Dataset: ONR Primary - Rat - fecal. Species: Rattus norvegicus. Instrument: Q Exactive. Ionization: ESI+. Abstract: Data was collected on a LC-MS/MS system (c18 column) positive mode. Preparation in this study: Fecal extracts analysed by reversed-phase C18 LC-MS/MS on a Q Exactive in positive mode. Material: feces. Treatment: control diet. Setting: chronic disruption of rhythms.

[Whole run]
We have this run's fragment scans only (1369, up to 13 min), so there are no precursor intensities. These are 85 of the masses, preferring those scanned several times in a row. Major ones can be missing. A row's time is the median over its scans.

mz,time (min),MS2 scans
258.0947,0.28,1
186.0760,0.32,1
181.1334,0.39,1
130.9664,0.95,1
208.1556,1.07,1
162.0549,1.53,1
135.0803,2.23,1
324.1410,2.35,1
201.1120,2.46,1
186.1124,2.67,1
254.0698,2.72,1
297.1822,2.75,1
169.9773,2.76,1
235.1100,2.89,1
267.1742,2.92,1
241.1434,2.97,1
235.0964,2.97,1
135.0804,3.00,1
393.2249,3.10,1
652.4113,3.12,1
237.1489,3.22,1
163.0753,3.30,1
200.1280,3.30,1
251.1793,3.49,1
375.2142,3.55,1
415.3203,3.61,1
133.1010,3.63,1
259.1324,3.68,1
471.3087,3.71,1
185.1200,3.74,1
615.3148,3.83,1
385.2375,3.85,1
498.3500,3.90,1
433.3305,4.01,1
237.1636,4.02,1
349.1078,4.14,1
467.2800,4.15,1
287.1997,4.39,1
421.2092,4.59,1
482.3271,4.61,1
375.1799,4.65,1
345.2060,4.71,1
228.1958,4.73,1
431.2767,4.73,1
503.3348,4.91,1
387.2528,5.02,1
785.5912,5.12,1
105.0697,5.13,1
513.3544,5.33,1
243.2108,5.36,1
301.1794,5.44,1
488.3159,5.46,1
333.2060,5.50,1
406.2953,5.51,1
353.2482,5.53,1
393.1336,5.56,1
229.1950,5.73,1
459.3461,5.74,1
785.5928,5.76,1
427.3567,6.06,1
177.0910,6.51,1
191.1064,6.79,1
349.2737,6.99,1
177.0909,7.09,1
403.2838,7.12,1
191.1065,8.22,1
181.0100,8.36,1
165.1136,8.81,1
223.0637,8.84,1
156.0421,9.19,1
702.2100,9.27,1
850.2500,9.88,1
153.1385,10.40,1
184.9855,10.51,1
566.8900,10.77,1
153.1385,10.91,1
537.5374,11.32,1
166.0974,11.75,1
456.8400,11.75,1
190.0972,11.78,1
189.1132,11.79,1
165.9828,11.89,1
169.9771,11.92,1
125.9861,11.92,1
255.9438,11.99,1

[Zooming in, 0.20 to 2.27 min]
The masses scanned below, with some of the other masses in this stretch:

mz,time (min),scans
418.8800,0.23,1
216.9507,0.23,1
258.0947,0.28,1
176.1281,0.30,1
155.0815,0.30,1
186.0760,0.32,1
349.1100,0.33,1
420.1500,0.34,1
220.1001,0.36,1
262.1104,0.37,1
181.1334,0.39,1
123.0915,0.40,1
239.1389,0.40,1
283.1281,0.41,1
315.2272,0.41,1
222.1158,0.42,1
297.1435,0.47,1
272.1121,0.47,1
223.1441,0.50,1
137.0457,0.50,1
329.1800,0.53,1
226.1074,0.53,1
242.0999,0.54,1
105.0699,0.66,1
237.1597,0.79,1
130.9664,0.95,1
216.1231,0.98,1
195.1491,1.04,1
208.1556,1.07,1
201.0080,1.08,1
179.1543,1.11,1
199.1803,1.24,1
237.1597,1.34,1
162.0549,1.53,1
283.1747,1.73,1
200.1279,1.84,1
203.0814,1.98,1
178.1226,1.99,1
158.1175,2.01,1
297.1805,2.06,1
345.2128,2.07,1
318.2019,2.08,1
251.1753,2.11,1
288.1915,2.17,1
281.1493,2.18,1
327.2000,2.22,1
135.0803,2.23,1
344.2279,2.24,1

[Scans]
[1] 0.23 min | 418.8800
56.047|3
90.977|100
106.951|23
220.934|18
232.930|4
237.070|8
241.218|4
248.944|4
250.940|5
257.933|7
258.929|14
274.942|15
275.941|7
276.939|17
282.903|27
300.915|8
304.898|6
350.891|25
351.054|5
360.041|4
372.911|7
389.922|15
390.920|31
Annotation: Reads as inorganic or metal-containing ion. (p = 0.65)

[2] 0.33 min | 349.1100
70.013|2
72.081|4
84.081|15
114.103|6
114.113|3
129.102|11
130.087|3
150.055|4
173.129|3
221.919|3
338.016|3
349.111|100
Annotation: Fragments with one fitting formula: 130.087 C6H12NO2+, 129.102 C6H13N2O+, 84.081 C5H10N+, 72.081 C4H10N+. Tentative formulas, best first: C10H17N6O8+ 0.13.

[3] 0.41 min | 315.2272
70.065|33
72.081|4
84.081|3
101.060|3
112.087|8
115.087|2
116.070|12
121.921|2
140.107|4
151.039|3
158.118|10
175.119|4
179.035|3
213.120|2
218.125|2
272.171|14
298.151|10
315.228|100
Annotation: Fragments with one fitting formula: 158.118 C8H16NO2+, 140.107 C8H14NO+, 116.070 C5H10NO2+, 115.087 C5H11N2O+, 112.087 C5H10N3+, 101.060 C5H9O2+, 84.081 C5H10N+, 72.081 C4H10N+, 70.065 C4H8N+.

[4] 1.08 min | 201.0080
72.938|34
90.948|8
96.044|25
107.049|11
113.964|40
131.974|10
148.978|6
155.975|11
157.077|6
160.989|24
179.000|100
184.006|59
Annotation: Likely iron adduct ion: FeC6H11NO3+. (p = 0.96)

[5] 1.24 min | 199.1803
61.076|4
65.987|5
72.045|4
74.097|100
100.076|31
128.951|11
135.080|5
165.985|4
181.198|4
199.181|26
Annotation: Ion C11H23N2O+, likely [M+H]+ of C11H22N2O; structure open. (p = 0.93). Likely class: Organic carbonic acids and derivatives.
Peaks: m/z 72.045 C3H6NO+; m/z 74.097 C4H12N+; m/z 100.076 C5H10NO+ (loss of C6H13N); m/z 199.181 C11H23N2O+ (precursor)
Candidates for C11H22N2O [M+H]+, with the chance of each: 3-cyclohexyl-1,1-diethylurea, CCN(CC)C(=O)NC1CCCCC1 (0.20); something else (0.80)

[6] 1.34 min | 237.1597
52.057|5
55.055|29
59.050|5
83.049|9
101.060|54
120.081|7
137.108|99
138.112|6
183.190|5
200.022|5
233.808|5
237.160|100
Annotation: Ion formula C13H21N2O2+; adduct and structure open. (p = 0.98).
Peaks: m/z 55.055 C4H7+; m/z 59.050 C3H7O+; m/z 83.049 C5H7O+; m/z 101.060 C5H9O2+; m/z 120.081 C8H10N+; m/z 137.108 C8H13N2+; m/z 237.160 C13H21N2O2+ (precursor)

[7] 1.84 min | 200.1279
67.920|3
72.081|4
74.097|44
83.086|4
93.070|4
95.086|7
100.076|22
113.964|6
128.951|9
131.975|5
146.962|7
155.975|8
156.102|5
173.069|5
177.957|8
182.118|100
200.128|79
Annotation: Ion formula C10H18NO3+; adduct and structure open. (p = 0.99).
Peaks: m/z 72.081 C4H10N+; m/z 74.097 C4H12N+; m/z 83.086 C6H11+; m/z 93.070 C7H9+; m/z 95.086 C7H11+; m/z 100.076 C5H10NO+; m/z 156.102 C8H14NO2+ (loss of C2H4O); m/z 182.118 C10H16NO2+ (loss of H2O); m/z 200.128 C10H18NO3+ (precursor)

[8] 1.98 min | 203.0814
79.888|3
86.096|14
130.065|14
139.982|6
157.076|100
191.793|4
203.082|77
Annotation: Ion formula C11H11N2O2+; adduct and structure open. (p = 1.00).
Peaks: m/z 130.065 C9H8N+ (loss of C2H3NO2); m/z 157.076 C10H9N2+ (loss of CH2O2); m/z 203.082 C11H11N2O2+ (precursor)
Candidates for C11H10N2O2 [M+H]+, with the chance of each: Imino-tryptophan, N=C(Cc1c[nH]c2ccccc12)C(=O)O (0.11); something else (0.89)

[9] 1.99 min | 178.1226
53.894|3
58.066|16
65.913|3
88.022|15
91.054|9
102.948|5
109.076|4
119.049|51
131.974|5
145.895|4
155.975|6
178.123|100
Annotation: Ion formula C11H16NO+; adduct and structure open. (p = 1.00).
Peaks: m/z 58.066 C3H8N+; m/z 91.054 C7H7+ (loss of C4H9NO); m/z 119.049 C8H7O+ (loss of C3H9N); m/z 178.123 C11H16NO+ (precursor)
Candidates for C11H16NO [M]+, with the chance of each: trimethyl(phenacyl)azanium, C[N+](C)(C)CC(=O)c1ccccc1 (0.23); (3-formylphenyl)methyl-trimethylazanium, C[N+](C)(C)Cc1cccc(C=O)c1 (0.18); (2-formylphenyl)methyl-trimethylazanium, C[N+](C)(C)Cc1ccccc1C=O (0.17); (4-formylphenyl)methyl-trimethylazanium, C[N+](C)(C)Cc1ccc(C=O)cc1 (0.04); something else (0.38)

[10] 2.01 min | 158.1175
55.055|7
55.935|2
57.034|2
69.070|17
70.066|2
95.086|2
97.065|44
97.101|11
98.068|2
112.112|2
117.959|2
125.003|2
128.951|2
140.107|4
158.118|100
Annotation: Ion formula C8H16NO2+; adduct and structure open. (p = 1.00).
Peaks: m/z 55.055 C4H7+; m/z 57.034 C3H5O+; m/z 69.070 C5H9+ (loss of C3H7NO2); m/z 70.066 C4H8N+ (loss of C4H8O2); m/z 95.086 C7H11+ (loss of CH5NO2); m/z 97.065 C6H9O+ (loss of C2H7NO); m/z 97.101 C7H13+ (loss of CH3NO2); m/z 112.112 C7H14N+ (loss of CH2O2); m/z 140.107 C8H14NO+ (loss of H2O); m/z 158.118 C8H16NO2+ (precursor)

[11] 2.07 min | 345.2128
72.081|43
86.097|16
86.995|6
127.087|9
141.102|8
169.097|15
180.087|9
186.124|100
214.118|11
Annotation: Ion C15H29N4O5+, likely [M+H]+ of C15H28N4O5; structure open. (p = 0.95).
Peaks: m/z 72.081 C4H10N+; m/z 86.097 C5H12N+; m/z 127.087 C6H11N2O+; m/z 141.102 C7H13N2O+; m/z 169.097 C8H13N2O2+; m/z 180.087 C6H14NO5+; m/z 186.124 C8H16N3O2+; m/z 214.118 C9H16N3O3+
Candidates for C15H28N4O5 [M+H]+, with the chance of each: Asn-Val-Ile, CCC(C)C(NC(=O)C(NC(=O)C(N)CC(N)=O)C(C)C)C(=O)O (0.11); Asn-Val-Leu, CC(C)CC(NC(=O)C(NC(=O)C(N)CC(N)=O)C(C)C)C(=O)O (0.05); something else (0.84)

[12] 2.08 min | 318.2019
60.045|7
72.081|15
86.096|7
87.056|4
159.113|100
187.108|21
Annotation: Ion C14H28N3O5+, likely [M+H]+ of C14H27N3O5; structure open. (p = 1.00). Likely class: Carboxylic acids and derivatives.
Peaks: m/z 60.045 C2H6NO+; m/z 72.081 C4H10N+; m/z 86.096 C5H12N+; m/z 159.113 C7H15N2O2+; m/z 187.108 C8H15N2O3+
Candidates for C14H27N3O5 [M+H]+, with the chance of each: Ser-Val-Leu, CC(C)CC(NC(=O)C(NC(=O)C(N)CO)C(C)C)C(=O)O (0.15); Ser-Val-Ile, CCC(C)C(NC(=O)C(NC(=O)C(N)CO)C(C)C)C(=O)O (0.12); something else (0.73)

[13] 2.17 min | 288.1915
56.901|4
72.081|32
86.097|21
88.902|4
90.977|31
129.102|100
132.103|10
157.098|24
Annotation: Ion C13H26N3O4+, likely [M+H]+ of C13H25N3O4; structure open. (p = 0.98). Likely class: Carboxylic acids and derivatives.
Peaks: m/z 72.081 C4H10N+; m/z 86.097 C5H12N+; m/z 129.102 C6H13N2O+; m/z 132.103 C6H14NO2+; m/z 157.098 C7H13N2O2+
Candidates for C13H25N3O4 [M+H]+, with the chance of each: Gly-Val-Leu, CC(C)CC(NC(=O)C(NC(=O)CN)C(C)C)C(=O)O (0.32); Gly-Val-Ile, CCC(C)C(NC(=O)C(NC(=O)CN)C(C)C)C(=O)O (0.07); something else (0.61)

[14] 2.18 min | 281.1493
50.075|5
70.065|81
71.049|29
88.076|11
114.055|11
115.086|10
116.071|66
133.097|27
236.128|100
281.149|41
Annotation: Best ion formula, uncertain: C14H21N2O4+. (p = 0.79).
Peaks: m/z 70.065 C4H8N+; m/z 71.049 C4H7O+; m/z 88.076 C4H10NO+; m/z 114.055 C5H8NO2+; m/z 115.086 C5H11N2O+; m/z 116.071 C5H10NO2+; m/z 133.097 C5H13N2O2+; m/z 236.128 C13H18NO3+ (loss of CH3NO); m/z 281.149 C14H21N2O4+ (precursor)
Candidates for C14H20N2O4 [M+H]+, with the chance of each: NCCCC(NC(Cc1ccccc1)C(=O)O)C(=O)O (0.17); 2-amino-5-[[2-(4-methoxyphenyl)acetyl]amino]pentanoic acid, COc1ccc(CC(=O)NCCCC(N)C(=O)O)cc1 (0.07); NCCCC(NC(=O)CCc1ccc(O)cc1)C(=O)O (in silico) (0.03); something else (0.73)

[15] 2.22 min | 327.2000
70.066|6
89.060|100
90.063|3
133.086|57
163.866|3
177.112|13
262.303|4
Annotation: Best structure, with high confidence: heptaethylene glycol, OCCOCCOCCOCCOCCOCCOCCO (C14H30O8, [M+H]+). (p = 0.99). Likely class: Organooxygen compounds.
Peaks: m/z 89.060 C4H9O2+; m/z 133.086 C6H13O3+; m/z 177.112 C8H17O4+
Candidates for C14H30O8 [M+H]+, with the chance of each: heptaethylene glycol, OCCOCCOCCOCCOCCOCCOCCO (0.99); something else (0.01)

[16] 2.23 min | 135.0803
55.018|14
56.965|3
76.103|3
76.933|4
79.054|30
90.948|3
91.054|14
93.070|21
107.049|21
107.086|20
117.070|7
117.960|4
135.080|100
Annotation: Ion formula C9H11O+; adduct and structure open. (p = 1.00).
Peaks: m/z 55.018 C3H3O+ (loss of C6H8); m/z 79.054 C6H7+ (loss of C3H4O); m/z 91.054 C7H7+ (loss of C2H4O); m/z 93.070 C7H9+ (loss of C2H2O); m/z 107.049 C7H7O+ (loss of C2H4); m/z 107.086 C8H11+ (loss of CO); m/z 117.070 C9H9+ (loss of H2O); m/z 135.080 C9H11O+ (precursor)

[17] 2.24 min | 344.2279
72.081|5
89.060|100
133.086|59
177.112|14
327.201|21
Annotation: Comes out with scan 15, and the two masses fit one molecule, C14H30O8, as [M+H]+ there and [M+NH4]+ here. Best structure, with high confidence: heptaethylene glycol, OCCOCCOCCOCCOCCOCCOCCO (C14H30O8, [M+NH4]+). (p = 0.96). Likely class: Organooxygen compounds.
Peaks: m/z 89.060 C4H9O2+; m/z 133.086 C6H13O3+; m/z 177.112 C8H17O4+; m/z 327.201 C14H31O8+ (loss of NH3)
Candidates for C14H30O8 [M+NH4]+, with the chance of each: heptaethylene glycol, OCCOCCOCCOCCOCCOCCOCCO (0.96); something else (0.04)

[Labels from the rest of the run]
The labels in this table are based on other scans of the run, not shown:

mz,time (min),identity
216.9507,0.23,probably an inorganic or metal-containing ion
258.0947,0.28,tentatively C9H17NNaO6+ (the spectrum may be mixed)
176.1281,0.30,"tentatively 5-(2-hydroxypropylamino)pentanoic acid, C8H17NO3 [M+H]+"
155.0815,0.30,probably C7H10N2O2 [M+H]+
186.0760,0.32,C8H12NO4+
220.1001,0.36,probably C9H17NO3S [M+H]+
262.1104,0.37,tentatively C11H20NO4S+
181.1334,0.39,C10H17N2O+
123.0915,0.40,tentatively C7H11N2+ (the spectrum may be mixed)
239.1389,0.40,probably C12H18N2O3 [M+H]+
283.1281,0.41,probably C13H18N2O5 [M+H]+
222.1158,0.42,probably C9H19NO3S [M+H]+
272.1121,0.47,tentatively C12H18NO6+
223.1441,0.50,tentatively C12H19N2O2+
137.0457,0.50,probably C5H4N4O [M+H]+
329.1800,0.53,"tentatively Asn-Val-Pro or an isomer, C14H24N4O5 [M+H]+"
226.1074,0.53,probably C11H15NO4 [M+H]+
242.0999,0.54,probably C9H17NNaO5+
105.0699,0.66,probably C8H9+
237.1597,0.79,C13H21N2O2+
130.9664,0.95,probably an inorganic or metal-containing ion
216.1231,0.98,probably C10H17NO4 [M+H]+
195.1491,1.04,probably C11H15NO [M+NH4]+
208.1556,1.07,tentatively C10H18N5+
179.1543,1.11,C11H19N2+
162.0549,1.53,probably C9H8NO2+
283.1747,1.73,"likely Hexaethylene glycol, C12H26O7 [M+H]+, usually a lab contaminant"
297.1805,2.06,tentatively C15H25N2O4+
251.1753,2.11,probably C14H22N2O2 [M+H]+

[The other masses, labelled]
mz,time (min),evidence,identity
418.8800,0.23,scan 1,probably an inorganic or metal-containing ion
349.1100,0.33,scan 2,unknown
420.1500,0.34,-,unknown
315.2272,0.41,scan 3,unknown
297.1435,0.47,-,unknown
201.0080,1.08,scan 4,probably an iron adduct ion
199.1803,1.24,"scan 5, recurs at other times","probably C11H22N2O [M+H]+ (perhaps background, or a peak's tail)"
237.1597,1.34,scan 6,C13H21N2O2+
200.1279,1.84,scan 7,C10H18NO3+
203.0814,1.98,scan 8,C11H11N2O2+
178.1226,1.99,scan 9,C11H16NO+
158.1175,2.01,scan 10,C8H16NO2+
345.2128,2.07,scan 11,probably C15H28N4O5 [M+H]+
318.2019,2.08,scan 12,probably C14H27N3O5 [M+H]+
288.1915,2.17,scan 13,probably C13H25N3O4 [M+H]+
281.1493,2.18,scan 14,tentatively C14H21N2O4+
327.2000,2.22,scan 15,"heptaethylene glycol, C14H30O8 [M+H]+, usually a lab contaminant"
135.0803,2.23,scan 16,C9H11O+
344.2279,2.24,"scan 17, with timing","probably [M+NH4]+ of the molecule that gives 327.2000 (heptaethylene glycol), usually a lab contaminant"

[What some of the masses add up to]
- At 2.22 min, 2 masses probably come from one molecule, heptaethylene glycol (C14H30O8), usually a lab contaminant: 327.2000 [M+H]+ and 344.2279 [M+NH4]+.